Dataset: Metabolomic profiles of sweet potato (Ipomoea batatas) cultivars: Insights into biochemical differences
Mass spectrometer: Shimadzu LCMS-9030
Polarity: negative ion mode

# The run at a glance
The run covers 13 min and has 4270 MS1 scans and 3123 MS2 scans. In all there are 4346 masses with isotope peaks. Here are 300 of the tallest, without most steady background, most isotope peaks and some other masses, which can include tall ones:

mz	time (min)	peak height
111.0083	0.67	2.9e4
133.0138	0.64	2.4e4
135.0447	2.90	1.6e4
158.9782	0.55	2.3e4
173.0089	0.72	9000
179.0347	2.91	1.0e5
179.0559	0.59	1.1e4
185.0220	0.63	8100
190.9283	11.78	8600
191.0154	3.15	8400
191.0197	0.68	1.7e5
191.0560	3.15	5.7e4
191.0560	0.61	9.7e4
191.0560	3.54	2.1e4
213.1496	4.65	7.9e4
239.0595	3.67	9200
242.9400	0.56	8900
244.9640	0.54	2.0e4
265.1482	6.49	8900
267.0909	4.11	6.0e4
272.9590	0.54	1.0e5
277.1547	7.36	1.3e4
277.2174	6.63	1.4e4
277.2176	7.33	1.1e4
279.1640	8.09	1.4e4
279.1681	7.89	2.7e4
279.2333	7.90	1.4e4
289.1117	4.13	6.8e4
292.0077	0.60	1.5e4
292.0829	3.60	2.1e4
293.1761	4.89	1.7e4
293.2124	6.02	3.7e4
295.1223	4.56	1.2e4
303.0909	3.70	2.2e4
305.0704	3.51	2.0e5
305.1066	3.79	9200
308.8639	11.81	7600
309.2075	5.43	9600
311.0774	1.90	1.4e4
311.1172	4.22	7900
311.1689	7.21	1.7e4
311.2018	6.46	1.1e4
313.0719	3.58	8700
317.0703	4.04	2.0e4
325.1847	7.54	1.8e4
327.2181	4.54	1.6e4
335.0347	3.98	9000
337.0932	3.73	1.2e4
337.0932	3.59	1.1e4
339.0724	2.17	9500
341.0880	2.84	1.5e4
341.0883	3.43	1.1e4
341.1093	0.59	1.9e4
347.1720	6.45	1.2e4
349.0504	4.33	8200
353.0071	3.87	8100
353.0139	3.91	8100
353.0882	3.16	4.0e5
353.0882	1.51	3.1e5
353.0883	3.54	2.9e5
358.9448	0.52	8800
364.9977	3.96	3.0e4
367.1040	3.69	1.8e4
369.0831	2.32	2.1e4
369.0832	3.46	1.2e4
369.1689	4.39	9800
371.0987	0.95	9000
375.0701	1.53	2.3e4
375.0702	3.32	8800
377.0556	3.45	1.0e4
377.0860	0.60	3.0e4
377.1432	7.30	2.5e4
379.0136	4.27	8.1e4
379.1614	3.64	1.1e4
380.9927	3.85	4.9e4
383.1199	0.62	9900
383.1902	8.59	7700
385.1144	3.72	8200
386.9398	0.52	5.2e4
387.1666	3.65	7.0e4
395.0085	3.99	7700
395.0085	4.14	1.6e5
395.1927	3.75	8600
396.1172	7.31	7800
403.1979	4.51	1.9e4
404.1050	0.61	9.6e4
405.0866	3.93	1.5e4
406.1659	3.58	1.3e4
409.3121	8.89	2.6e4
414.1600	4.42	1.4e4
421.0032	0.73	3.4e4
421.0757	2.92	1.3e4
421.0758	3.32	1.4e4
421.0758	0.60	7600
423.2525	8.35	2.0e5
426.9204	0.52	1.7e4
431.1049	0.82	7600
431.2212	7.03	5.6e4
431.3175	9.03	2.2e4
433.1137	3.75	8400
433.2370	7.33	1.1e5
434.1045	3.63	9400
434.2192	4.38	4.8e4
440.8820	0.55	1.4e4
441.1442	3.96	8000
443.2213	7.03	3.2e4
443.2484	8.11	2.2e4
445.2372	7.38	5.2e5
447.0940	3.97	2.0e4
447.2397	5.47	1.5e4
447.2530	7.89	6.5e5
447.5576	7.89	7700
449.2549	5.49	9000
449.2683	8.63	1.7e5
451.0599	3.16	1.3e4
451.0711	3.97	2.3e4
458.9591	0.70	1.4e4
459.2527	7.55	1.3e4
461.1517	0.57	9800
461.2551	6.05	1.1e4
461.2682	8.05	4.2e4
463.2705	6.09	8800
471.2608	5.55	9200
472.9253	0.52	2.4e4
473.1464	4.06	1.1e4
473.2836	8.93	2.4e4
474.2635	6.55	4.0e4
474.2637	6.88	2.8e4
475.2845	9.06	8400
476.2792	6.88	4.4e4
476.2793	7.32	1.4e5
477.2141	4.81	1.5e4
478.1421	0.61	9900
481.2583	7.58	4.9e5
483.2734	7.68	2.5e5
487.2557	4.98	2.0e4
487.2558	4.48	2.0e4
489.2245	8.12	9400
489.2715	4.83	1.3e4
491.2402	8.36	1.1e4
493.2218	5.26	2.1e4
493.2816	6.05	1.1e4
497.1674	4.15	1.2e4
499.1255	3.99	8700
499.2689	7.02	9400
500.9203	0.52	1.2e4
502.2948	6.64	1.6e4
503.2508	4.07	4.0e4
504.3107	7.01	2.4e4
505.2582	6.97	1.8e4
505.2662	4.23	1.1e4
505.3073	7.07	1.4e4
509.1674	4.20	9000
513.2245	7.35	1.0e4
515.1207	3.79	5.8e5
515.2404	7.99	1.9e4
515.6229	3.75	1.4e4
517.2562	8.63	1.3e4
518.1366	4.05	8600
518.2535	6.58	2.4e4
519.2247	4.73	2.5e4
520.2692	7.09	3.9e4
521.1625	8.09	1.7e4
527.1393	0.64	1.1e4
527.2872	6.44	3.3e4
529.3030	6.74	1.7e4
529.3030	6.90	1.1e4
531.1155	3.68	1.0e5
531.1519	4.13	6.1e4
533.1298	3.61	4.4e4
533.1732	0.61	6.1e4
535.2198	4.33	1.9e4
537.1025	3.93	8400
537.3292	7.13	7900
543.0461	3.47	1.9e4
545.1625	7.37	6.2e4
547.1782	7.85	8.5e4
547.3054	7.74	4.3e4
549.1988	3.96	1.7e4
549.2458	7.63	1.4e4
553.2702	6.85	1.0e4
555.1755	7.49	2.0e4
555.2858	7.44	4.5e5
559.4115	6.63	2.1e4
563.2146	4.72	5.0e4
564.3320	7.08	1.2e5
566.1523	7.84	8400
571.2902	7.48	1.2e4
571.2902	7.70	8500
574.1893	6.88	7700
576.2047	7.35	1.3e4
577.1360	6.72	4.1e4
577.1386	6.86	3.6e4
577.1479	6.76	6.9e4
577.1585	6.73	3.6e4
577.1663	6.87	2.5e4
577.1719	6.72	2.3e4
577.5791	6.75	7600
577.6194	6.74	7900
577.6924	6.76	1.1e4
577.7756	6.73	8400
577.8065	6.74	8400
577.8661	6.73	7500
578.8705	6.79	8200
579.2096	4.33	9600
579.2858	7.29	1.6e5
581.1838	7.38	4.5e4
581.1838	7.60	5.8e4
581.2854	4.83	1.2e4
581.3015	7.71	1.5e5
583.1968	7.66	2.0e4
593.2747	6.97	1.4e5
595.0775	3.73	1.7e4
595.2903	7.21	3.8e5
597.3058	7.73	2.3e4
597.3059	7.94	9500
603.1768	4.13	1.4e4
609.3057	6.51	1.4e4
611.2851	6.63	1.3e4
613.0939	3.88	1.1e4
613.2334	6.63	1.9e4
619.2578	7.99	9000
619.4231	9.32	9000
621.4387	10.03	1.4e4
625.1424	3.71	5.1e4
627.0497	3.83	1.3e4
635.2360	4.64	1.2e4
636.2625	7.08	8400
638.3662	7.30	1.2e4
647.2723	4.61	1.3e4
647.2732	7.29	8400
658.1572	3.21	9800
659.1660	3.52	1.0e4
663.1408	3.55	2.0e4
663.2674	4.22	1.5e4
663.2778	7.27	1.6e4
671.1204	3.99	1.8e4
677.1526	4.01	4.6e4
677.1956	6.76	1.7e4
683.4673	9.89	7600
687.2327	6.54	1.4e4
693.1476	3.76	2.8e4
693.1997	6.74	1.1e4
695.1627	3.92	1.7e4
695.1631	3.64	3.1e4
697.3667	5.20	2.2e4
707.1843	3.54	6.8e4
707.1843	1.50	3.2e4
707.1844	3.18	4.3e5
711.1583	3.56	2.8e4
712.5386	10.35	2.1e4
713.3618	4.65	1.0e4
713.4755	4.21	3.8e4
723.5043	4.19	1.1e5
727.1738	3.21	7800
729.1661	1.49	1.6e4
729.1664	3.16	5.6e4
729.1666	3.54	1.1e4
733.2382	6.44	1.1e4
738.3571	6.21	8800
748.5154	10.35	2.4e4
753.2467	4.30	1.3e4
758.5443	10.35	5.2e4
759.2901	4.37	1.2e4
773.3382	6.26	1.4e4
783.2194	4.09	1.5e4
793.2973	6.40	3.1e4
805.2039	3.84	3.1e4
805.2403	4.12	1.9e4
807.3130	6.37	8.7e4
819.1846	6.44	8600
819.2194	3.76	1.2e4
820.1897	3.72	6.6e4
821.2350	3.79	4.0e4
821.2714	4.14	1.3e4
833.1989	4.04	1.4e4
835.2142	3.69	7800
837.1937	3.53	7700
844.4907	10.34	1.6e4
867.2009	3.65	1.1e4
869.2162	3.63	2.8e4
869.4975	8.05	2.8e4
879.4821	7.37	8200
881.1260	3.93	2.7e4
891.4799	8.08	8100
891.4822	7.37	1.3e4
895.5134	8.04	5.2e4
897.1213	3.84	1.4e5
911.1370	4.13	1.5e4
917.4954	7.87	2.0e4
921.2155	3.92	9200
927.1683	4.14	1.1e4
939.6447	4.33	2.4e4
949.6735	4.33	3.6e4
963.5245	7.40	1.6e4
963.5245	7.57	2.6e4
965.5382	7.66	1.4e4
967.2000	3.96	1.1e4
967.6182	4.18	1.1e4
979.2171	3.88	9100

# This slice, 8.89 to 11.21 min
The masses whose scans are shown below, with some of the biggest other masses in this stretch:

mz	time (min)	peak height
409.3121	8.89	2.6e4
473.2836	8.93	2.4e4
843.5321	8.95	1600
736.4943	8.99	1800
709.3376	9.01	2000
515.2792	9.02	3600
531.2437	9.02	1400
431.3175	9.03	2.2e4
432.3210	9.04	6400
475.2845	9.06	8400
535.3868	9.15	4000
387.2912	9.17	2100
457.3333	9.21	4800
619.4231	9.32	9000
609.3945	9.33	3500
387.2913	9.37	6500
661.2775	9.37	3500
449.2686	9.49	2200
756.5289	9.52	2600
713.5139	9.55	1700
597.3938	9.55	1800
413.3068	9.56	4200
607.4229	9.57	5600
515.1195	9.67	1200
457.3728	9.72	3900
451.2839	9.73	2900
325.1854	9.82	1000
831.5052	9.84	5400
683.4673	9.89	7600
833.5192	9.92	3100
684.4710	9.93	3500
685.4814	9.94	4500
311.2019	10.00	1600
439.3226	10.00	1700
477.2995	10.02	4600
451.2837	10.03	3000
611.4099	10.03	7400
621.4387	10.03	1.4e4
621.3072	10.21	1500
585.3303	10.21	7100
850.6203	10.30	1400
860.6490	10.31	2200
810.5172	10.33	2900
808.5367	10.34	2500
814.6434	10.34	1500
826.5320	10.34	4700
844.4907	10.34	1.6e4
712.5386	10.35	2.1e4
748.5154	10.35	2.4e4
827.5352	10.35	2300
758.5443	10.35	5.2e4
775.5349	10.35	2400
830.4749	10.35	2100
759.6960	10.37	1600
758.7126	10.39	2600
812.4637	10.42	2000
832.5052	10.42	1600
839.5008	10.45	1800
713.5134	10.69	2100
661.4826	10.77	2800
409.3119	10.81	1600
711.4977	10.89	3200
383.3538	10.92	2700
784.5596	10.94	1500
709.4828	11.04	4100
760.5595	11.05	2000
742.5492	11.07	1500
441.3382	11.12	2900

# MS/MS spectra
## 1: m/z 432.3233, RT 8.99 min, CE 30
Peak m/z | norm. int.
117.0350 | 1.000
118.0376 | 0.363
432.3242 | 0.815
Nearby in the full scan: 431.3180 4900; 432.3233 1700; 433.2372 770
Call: C27H43O4-; most likely C27H44O4 as [M-H]-. No structure assigned. The selected precursor is its M+1 isotope peak.

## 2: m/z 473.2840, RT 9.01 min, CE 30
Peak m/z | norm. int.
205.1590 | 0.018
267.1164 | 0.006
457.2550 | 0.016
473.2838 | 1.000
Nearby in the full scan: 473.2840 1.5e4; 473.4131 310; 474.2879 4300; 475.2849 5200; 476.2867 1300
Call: Composition C28H42O4P-; not identified further.

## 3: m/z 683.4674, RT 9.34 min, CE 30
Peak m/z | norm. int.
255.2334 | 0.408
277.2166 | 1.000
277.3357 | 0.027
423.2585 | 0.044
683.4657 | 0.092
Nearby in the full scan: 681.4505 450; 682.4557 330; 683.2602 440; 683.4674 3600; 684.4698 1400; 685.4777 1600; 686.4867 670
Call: C38H68O8P-; most likely C38H69O8P as [M-H]-. No structure assigned. Class: Glycerophospholipids.
Possible structures for C38H69O8P [M-H]- (probability): CCCCCC=CCC=CCC=CCCCCC(=O)OC(COC(=O)CCCCCCCCCCCCCCC)COP(=O)(O)OC (in silico) (10%) | CCC=CCC=CCC=CCCCCCCCC(=O)OCC(COP(=O)(O)OC)OC(=O)CCCCCCCCCCCCCCC (in silico) (7%) | something else (83%)

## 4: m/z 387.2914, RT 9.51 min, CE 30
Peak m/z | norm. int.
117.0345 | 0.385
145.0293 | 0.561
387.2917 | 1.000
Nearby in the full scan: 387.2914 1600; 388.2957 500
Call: C25H39O3-; most likely C25H40O3 as [M-H]-. No structure assigned. Class: Cinnamic acids and derivatives.
Possible structures for C25H40O3 [M-H]- (probability): Hexadecyl 3-(4-hydroxyphenyl)prop-2-enoate, CCCCCCCCCCCCCCCCOC(=O)C=Cc1ccc(O)cc1 (22%) | something else (78%)

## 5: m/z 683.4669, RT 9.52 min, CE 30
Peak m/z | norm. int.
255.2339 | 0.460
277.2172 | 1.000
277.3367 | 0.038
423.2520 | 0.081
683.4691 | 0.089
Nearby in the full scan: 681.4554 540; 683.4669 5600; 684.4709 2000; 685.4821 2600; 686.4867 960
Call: C38H68O8P-; most likely C38H69O8P as [M-H]-. No structure assigned. Class: Glycerophospholipids.
Possible structures for C38H69O8P [M-H]- (probability): CCCCCC=CCC=CCC=CCCCCC(=O)OC(COC(=O)CCCCCCCCCCCCCCC)COP(=O)(O)OC (in silico) (10%) | CCC=CCC=CCC=CCCCCCCCC(=O)OCC(COP(=O)(O)OC)OC(=O)CCCCCCCCCCCCCCC (in silico) (7%) | something else (83%)

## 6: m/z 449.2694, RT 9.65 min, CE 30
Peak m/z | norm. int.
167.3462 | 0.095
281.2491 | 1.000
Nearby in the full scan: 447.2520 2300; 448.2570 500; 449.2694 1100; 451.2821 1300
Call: C22H42O7P-; most likely C22H43O7P as [M-H]-. No structure assigned. Class: Glycerophospholipids. This scan alone may not settle the call.
Possible structures for C22H43O7P [M-H]- (probability): CCCCCCCCC=CCCCCCCCC(=O)OCC(O)COP(=O)(O)OC (43%) | CCCCCCCCC=CCCCCCCCC(=O)OC(CO)COP(=O)(O)OC (15%) | (2-methoxy-3-phosphonooxypropyl) (Z)-octadec-9-enoate, CCCCCCCCC=CCCCCCCCC(=O)OCC(COP(=O)(O)O)OC (4%) | something else (38%)

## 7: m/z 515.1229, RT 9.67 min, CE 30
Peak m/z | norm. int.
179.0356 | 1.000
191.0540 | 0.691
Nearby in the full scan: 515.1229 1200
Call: Likely Isochlorogenic acid A, O=C(C=Cc1ccc(O)c(O)c1)OC1CC(O)(C(=O)O)CC(OC(=O)C=Cc2ccc(O)c(O)c2)C1O or a close isomer (C25H24O12, [M-H]-). This scan alone may not settle the call.
Possible structures for C25H24O12 [M-H]- (probability): Isochlorogenic acid A, O=C(C=Cc1ccc(O)c(O)c1)OC1CC(O)(C(=O)O)CC(OC(=O)C=Cc2ccc(O)c(O)c2)C1O (29%) | Cynarin, O=C(C=Cc1ccc(O)c(O)c1)OC1CC(OC(=O)C=Cc2ccc(O)c(O)c2)(C(=O)O)CC(O)C1O (23%) | 3,4-di-O-caffeoylquinic acid, O=C(C=Cc1ccc(O)c(O)c1)OC1CC(O)(C(=O)O)CC(O)C1OC(=O)C=Cc1ccc(O)c(O)c1 (17%) | O=C(C=Cc1ccc(O)c(O)c1)OC1CC(OC(=O)C=Cc2ccc(O)c(O)c2)C(O)C(O)(C(=O)O)C1 (4%) | 1,4-Dicaffeoylquinic acid, O=C(C=Cc1ccc(O)c(O)c1)OC1C(O)CC(OC(=O)C=Cc2ccc(O)c(O)c2)(C(=O)O)CC1O (4%) | something else (23%)

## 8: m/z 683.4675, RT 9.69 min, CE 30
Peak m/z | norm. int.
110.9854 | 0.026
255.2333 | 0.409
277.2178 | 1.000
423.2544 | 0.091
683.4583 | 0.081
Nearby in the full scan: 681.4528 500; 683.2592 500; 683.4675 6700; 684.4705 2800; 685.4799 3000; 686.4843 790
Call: C38H68O8P-; most likely C38H69O8P as [M-H]-. No structure assigned. Class: Glycerophospholipids.
Possible structures for C38H69O8P [M-H]- (probability): CCCCCC=CCC=CCC=CCCCCC(=O)OC(COC(=O)CCCCCCCCCCCCCCC)COP(=O)(O)OC (in silico) (10%) | CCC=CCC=CCC=CCCCCCCCC(=O)OCC(COP(=O)(O)OC)OC(=O)CCCCCCCCCCCCCCC (in silico) (7%) | something else (83%)

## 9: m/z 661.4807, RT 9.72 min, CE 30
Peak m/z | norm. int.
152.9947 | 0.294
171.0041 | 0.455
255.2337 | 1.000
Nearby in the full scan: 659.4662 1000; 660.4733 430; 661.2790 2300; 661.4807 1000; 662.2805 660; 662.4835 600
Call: A weak lead: PA 33:0, C36H71O8P, [M-H]-. This scan alone may not settle the call. The spectrum may be mixed.

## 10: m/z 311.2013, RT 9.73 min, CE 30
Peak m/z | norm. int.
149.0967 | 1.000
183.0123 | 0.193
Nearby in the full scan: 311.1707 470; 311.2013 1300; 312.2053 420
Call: C21H27O2-; most likely C21H28O2 as [M-H]-. No structure assigned. Class: Benzene and substituted derivatives.
Possible structures for C21H28O2 [M-H]- (probability): 2-[(3,5-diethyl-2-hydroxyphenyl)methyl]-4,6-diethylphenol, CCc1cc(CC)c(O)c(Cc2cc(CC)cc(CC)c2O)c1 (10%) | Cc1cc(Cc2cc(C)c(C(C)C)cc2O)c(O)cc1C(C)C (7%) | 2-tert-butyl-6-[(3-tert-butyl-2-hydroxyphenyl)methyl]phenol, CC(C)(C)c1cccc(Cc2cccc(C(C)(C)C)c2O)c1O (6%) | 4-tert-butyl-2-[(5-tert-butyl-2-hydroxyphenyl)methyl]phenol, CC(C)(C)c1ccc(O)c(Cc2cc(C(C)(C)C)ccc2O)c1 (6%) | something else (71%)

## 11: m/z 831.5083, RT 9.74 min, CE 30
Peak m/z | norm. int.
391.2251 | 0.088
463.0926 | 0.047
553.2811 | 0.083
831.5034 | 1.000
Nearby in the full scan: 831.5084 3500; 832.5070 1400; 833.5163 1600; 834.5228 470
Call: Composition C43H76O13P-; not identified further. This scan alone may not settle the call.

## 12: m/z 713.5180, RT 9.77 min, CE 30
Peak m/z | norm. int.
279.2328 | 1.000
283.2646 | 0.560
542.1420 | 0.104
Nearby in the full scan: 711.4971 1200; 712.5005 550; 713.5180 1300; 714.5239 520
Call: Assigned product ions: 283.2646 C18H35O2-, 279.2328 C18H31O2-. Lipid PA 37:2 (C40H75O8P, [M-H]-); chains and positions are not fixed.

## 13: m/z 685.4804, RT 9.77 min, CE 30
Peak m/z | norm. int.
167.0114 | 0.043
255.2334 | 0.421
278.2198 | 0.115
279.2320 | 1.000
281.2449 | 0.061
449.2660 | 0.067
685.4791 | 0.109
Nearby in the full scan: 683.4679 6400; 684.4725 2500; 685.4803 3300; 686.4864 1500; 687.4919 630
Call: C38H70O8P-; most likely C38H71O8P as [M-H]-. No structure assigned. Class: Glycerophospholipids.
Possible structures for C38H71O8P [M-H]- (probability): CCCCCC=CCC=CCCCCCCCC(=O)OCC(COP(=O)(O)OC)OC(=O)CCCCCCCCCCCCCCC (in silico) (13%) | CCCCCCC=CCCCCCCCC(=O)OCC(COP(=O)(O)OC)OC(=O)CCCCCCCC=CCCCCCCCC (11%) | CCCCCCCC=CCCCCCCCC(=O)OCC(COP(=O)(O)OC)OC(=O)CCCCCCCC=CCCCCCCC (4%) | something else (72%)

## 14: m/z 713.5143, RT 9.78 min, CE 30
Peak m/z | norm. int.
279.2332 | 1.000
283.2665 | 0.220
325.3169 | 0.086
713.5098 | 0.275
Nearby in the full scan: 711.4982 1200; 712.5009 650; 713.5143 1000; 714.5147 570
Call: Likely CCCCCC=CCC=CCCCCCCCC(=O)OC(COC(=O)CCCCCCCCCCCCCCCCC)COP(=O)(O)OC or a close isomer (C40H75O8P, [M-H]-). Class: Glycerophospholipids.
Possible structures for C40H75O8P [M-H]- (probability): CCCCCC=CCC=CCCCCCCCC(=O)OC(COC(=O)CCCCCCCCCCCCCCCCC)COP(=O)(O)OC (47%) | CCCCC=CCC=CCCCCCCCC(=O)OC(COC(=O)CCCCCCCCCCCCCCCCC)COP(=O)(O)OCC (5%) | CCCCCC=CCC=CCCCCCCCC(=O)OC(COC(=O)CCCCCCCCCCCCCCCC)COP(=O)(O)OCC (5%) | CCCCCC=CCC=CCCCCCCCC(=O)OC(COC(=O)CCCCCCCCCCCCCCC)COP(=O)(O)OCCC (5%) | something else (38%)

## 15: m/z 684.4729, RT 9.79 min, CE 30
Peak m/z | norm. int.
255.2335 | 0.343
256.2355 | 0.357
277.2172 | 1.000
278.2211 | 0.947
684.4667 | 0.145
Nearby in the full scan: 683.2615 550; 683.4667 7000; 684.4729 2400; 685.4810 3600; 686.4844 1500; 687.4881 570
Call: Likely the lipid PA 35:3 (C38H69O8P, [M-H]-). The selected precursor is its M+1 isotope peak.

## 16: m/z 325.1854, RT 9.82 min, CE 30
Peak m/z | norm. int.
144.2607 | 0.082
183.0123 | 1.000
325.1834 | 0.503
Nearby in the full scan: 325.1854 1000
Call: C18H29O3S-; most likely C18H30O3S as [M-H]-. No structure assigned. Class: Benzene and substituted derivatives. This scan alone may not settle the call.
Possible structures for C18H30O3S [M-H]- (probability): 4-dodecan-3-ylbenzenesulfonic acid, CCCCCCCCCC(CC)c1ccc(S(=O)(=O)O)cc1 (16%) | 4-dodecan-6-ylbenzenesulfonic acid, CCCCCCC(CCCCC)c1ccc(S(=O)(=O)O)cc1 (11%) | 4-dodecan-2-ylbenzenesulfonic acid, CCCCCCCCCCC(C)c1ccc(S(=O)(=O)O)cc1 (6%) | Dodecylbenzenesulfonic acid, CCCCCCCCCCCCc1ccc(S(=O)(=O)O)cc1 (5%) | something else (62%)

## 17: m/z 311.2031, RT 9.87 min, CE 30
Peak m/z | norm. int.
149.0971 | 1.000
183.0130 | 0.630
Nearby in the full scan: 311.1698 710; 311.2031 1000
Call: C21H27O2-; most likely C21H28O2 as [M-H]-. No structure assigned. Class: Benzene and substituted derivatives.
Possible structures for C21H28O2 [M-H]- (probability): 2-[(3,5-diethyl-2-hydroxyphenyl)methyl]-4,6-diethylphenol, CCc1cc(CC)c(O)c(Cc2cc(CC)cc(CC)c2O)c1 (10%) | Cc1cc(Cc2cc(C)c(C(C)C)cc2O)c(O)cc1C(C)C (7%) | 2-tert-butyl-6-[(3-tert-butyl-2-hydroxyphenyl)methyl]phenol, CC(C)(C)c1cccc(Cc2cccc(C(C)(C)C)c2O)c1O (6%) | 4-tert-butyl-2-[(5-tert-butyl-2-hydroxyphenyl)methyl]phenol, CC(C)(C)c1ccc(O)c(Cc2cc(C(C)(C)C)ccc2O)c1 (6%) | something else (71%)

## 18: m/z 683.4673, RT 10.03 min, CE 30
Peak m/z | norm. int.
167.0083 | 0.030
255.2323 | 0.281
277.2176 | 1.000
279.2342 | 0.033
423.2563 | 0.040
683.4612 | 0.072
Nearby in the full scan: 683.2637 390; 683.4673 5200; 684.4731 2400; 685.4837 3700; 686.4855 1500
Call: C38H68O8P-; most likely C38H69O8P as [M-H]-. No structure assigned. Class: Glycerophospholipids.
Possible structures for C38H69O8P [M-H]- (probability): CCCCCC=CCC=CCC=CCCCCC(=O)OC(COC(=O)CCCCCCCCCCCCCCC)COP(=O)(O)OC (in silico) (10%) | CCC=CCC=CCC=CCCCCCCCC(=O)OCC(COP(=O)(O)OC)OC(=O)CCCCCCCCCCCCCCC (in silico) (7%) | something else (83%)

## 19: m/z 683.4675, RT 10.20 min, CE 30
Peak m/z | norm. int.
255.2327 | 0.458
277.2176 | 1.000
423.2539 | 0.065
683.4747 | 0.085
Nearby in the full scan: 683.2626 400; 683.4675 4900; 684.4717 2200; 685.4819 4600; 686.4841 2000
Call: C38H68O8P-; most likely C38H69O8P as [M-H]-. No structure assigned. Class: Glycerophospholipids.
Possible structures for C38H69O8P [M-H]- (probability): CCCCCC=CCC=CCC=CCCCCC(=O)OC(COC(=O)CCCCCCCCCCCCCCC)COP(=O)(O)OC (in silico) (10%) | CCC=CCC=CCC=CCCCCCCCC(=O)OCC(COP(=O)(O)OC)OC(=O)CCCCCCCCCCCCCCC (in silico) (7%) | something else (83%)

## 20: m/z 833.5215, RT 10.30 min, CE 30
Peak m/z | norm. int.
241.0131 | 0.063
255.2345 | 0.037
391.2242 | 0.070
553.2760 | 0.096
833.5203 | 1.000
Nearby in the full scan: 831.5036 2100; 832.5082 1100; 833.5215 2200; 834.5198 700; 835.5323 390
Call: Lipid PI 34:2 (C43H79O13P, [M-H]-); chains and positions are not fixed.

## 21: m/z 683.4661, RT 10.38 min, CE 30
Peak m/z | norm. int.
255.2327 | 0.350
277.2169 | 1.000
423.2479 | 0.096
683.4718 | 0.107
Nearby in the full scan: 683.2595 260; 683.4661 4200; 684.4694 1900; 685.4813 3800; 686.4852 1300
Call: C38H68O8P-; most likely C38H69O8P as [M-H]-. No structure assigned. Class: Glycerophospholipids.
Possible structures for C38H69O8P [M-H]- (probability): CCCCCC=CCC=CCC=CCCCCC(=O)OC(COC(=O)CCCCCCCCCCCCCCC)COP(=O)(O)OC (in silico) (10%) | CCC=CCC=CCC=CCCCCCCCC(=O)OCC(COP(=O)(O)OC)OC(=O)CCCCCCCCCCCCCCC (in silico) (7%) | something else (83%)

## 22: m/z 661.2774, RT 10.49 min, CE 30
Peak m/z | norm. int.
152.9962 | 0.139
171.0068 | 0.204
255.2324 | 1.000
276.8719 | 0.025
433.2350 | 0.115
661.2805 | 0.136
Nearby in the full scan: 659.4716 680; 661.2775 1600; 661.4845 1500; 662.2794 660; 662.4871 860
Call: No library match. Ranked ion formulas (unconfirmed): C34H46O11P- 0.15.

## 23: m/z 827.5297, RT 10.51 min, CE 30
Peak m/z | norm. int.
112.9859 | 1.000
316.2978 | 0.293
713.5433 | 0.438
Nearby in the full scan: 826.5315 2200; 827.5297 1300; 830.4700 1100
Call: Tentative composition C46H74F3O9-. This ion alone may not settle the call.

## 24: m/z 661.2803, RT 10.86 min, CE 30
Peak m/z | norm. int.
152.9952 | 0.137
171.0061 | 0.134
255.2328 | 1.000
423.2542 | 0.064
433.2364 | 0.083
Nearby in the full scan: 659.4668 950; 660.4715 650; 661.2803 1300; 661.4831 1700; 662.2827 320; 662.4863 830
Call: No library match. Ranked ion formulas (unconfirmed): C34H46O11P- 0.66. The first would be C34H47O11P as [M-H]-. If C34H46O11P-: assigned ions: 255.2328 C16H31O2-, 152.9952 C3H6O5P-. The spectrum may be mixed.

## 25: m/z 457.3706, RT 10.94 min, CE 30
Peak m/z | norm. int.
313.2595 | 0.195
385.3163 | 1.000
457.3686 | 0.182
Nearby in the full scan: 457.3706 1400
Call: Tentative composition C30H49O3-. This scan alone may not settle the call. Some main peaks are unassigned, so the spectrum may be mixed.

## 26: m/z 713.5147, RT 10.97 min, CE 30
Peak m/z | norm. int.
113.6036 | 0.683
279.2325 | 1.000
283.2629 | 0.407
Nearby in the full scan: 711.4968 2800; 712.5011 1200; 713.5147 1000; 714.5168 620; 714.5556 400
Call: Fragment formulas: 283.2629 C18H35O2-, 279.2325 C18H31O2-. Lipid PA 37:2 (C40H75O8P, [M-H]-); chains and positions are not fixed.

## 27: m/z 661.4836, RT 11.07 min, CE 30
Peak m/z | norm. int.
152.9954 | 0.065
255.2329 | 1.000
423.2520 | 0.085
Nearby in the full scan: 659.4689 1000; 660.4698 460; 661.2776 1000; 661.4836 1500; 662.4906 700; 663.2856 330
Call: Peaks explained: 423.2520 C20H40O7P-, 255.2329 C16H31O2-. Likely the lipid PA 33:0 (C36H71O8P, [M-H]-).

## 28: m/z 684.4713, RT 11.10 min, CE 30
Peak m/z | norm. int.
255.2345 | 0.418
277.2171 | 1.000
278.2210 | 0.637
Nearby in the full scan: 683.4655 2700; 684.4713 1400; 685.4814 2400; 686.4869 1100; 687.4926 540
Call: Composition C38H68O8P-; not identified further. The selected precursor is its M+1 isotope peak.

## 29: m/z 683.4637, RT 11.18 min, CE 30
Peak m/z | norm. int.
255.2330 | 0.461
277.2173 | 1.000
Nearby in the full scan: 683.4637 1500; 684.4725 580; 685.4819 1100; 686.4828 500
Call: C38H68O8P-; most likely C38H69O8P as [M-H]-. No structure assigned. Class: Glycerophospholipids.
Possible structures for C38H69O8P [M-H]- (probability): CCCCCC=CCC=CCC=CCCCCC(=O)OC(COC(=O)CCCCCCCCCCCCCCC)COP(=O)(O)OC (in silico) (10%) | CCC=CCC=CCC=CCCCCCCCC(=O)OCC(COP(=O)(O)OC)OC(=O)CCCCCCCCCCCCCCC (in silico) (7%) | something else (83%)

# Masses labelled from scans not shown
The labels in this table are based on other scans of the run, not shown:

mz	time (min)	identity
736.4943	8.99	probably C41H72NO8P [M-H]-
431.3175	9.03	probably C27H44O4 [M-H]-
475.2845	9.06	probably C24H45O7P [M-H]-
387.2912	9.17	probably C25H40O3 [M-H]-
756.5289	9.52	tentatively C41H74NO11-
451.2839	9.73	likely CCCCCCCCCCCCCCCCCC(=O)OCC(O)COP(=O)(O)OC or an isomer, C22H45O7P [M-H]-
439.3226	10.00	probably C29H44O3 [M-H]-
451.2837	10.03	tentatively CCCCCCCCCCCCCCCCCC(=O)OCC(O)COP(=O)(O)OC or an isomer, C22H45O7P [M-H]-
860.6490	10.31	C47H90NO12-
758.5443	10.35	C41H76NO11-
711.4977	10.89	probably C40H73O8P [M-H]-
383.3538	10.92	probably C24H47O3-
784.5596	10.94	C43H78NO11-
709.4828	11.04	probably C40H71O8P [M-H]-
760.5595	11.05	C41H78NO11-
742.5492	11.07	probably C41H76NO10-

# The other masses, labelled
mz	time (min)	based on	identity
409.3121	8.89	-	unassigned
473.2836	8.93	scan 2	C28H42O4P-
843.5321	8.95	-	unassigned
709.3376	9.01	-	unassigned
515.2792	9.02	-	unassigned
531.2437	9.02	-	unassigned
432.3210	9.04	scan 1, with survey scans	probably an isotope peak of 431.3175
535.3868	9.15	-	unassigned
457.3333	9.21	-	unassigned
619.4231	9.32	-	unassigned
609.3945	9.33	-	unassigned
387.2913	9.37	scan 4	probably C25H40O3 [M-H]-
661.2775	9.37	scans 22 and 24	unassigned
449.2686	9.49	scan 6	probably C22H43O7P [M-H]-
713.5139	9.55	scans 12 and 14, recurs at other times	PA 37:2, C40H75O8P [M-H]- (perhaps background, or a peak's tail)
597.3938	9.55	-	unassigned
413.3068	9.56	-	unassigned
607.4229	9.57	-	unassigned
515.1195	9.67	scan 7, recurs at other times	likely Isochlorogenic acid A or an isomer, C25H24O12 [M-H]- (perhaps background, or a peak's tail)
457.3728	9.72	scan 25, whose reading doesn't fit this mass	unassigned
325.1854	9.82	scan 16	probably C18H30O3S [M-H]-
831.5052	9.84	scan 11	probably C43H76O13P-
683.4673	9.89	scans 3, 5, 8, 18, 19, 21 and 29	probably C38H69O8P [M-H]-
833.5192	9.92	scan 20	PI 34:2, C43H79O13P [M-H]-
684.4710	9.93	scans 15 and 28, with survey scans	probably an isotope peak of 683.4673
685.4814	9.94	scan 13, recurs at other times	probably C38H71O8P [M-H]- (perhaps background, or a peak's tail)
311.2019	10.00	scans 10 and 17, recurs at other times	probably C21H28O2 [M-H]- (perhaps background, or a peak's tail)
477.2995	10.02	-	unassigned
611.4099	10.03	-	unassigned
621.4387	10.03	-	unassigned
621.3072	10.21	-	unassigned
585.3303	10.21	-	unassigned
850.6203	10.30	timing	probably [M+Cl]- of the molecule that gives 860.6490 (C46H89NO10)
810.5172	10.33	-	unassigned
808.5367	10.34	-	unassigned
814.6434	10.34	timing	probably [M-H]- of the molecule that gives 860.6490 (C46H89NO10)
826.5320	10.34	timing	probably [M+HCOO+HCOONa]- of the molecule that gives 758.5443 (C40H75NO9)
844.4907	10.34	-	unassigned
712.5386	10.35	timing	probably [M-H]- of the molecule that gives 758.5443 (C40H75NO9)
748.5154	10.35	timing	probably [M+Cl]- of the molecule that gives 758.5443 (C40H75NO9)
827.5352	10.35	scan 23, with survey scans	probably an isotope peak of 826.5320, and not the ion that its scan alone suggests
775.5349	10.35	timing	probably [M+NO3]- of the molecule that gives 758.5443 (C40H75NO9)
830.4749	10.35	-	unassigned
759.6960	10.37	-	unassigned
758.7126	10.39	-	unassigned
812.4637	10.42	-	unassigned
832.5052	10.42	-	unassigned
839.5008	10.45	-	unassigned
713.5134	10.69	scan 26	PA 37:2, C40H75O8P [M-H]-
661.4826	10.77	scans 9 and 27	likely PA 33:0, C36H71O8P [M-H]-
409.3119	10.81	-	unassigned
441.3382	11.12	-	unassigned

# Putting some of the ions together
- At 10.31 min, 3 masses probably come from one molecule, C46H89NO10: 860.6490 [M+HCOO]-, 814.6434 [M-H]- and 850.6203 [M+Cl]-.
- At 10.35 min, 5 masses probably come from one molecule, C40H75NO9: 758.5443 [M+HCOO]-, 712.5386 [M-H]-, 748.5154 [M+Cl]-, 775.5349 [M+NO3]- and 826.5320 [M+HCOO+HCOONa]-.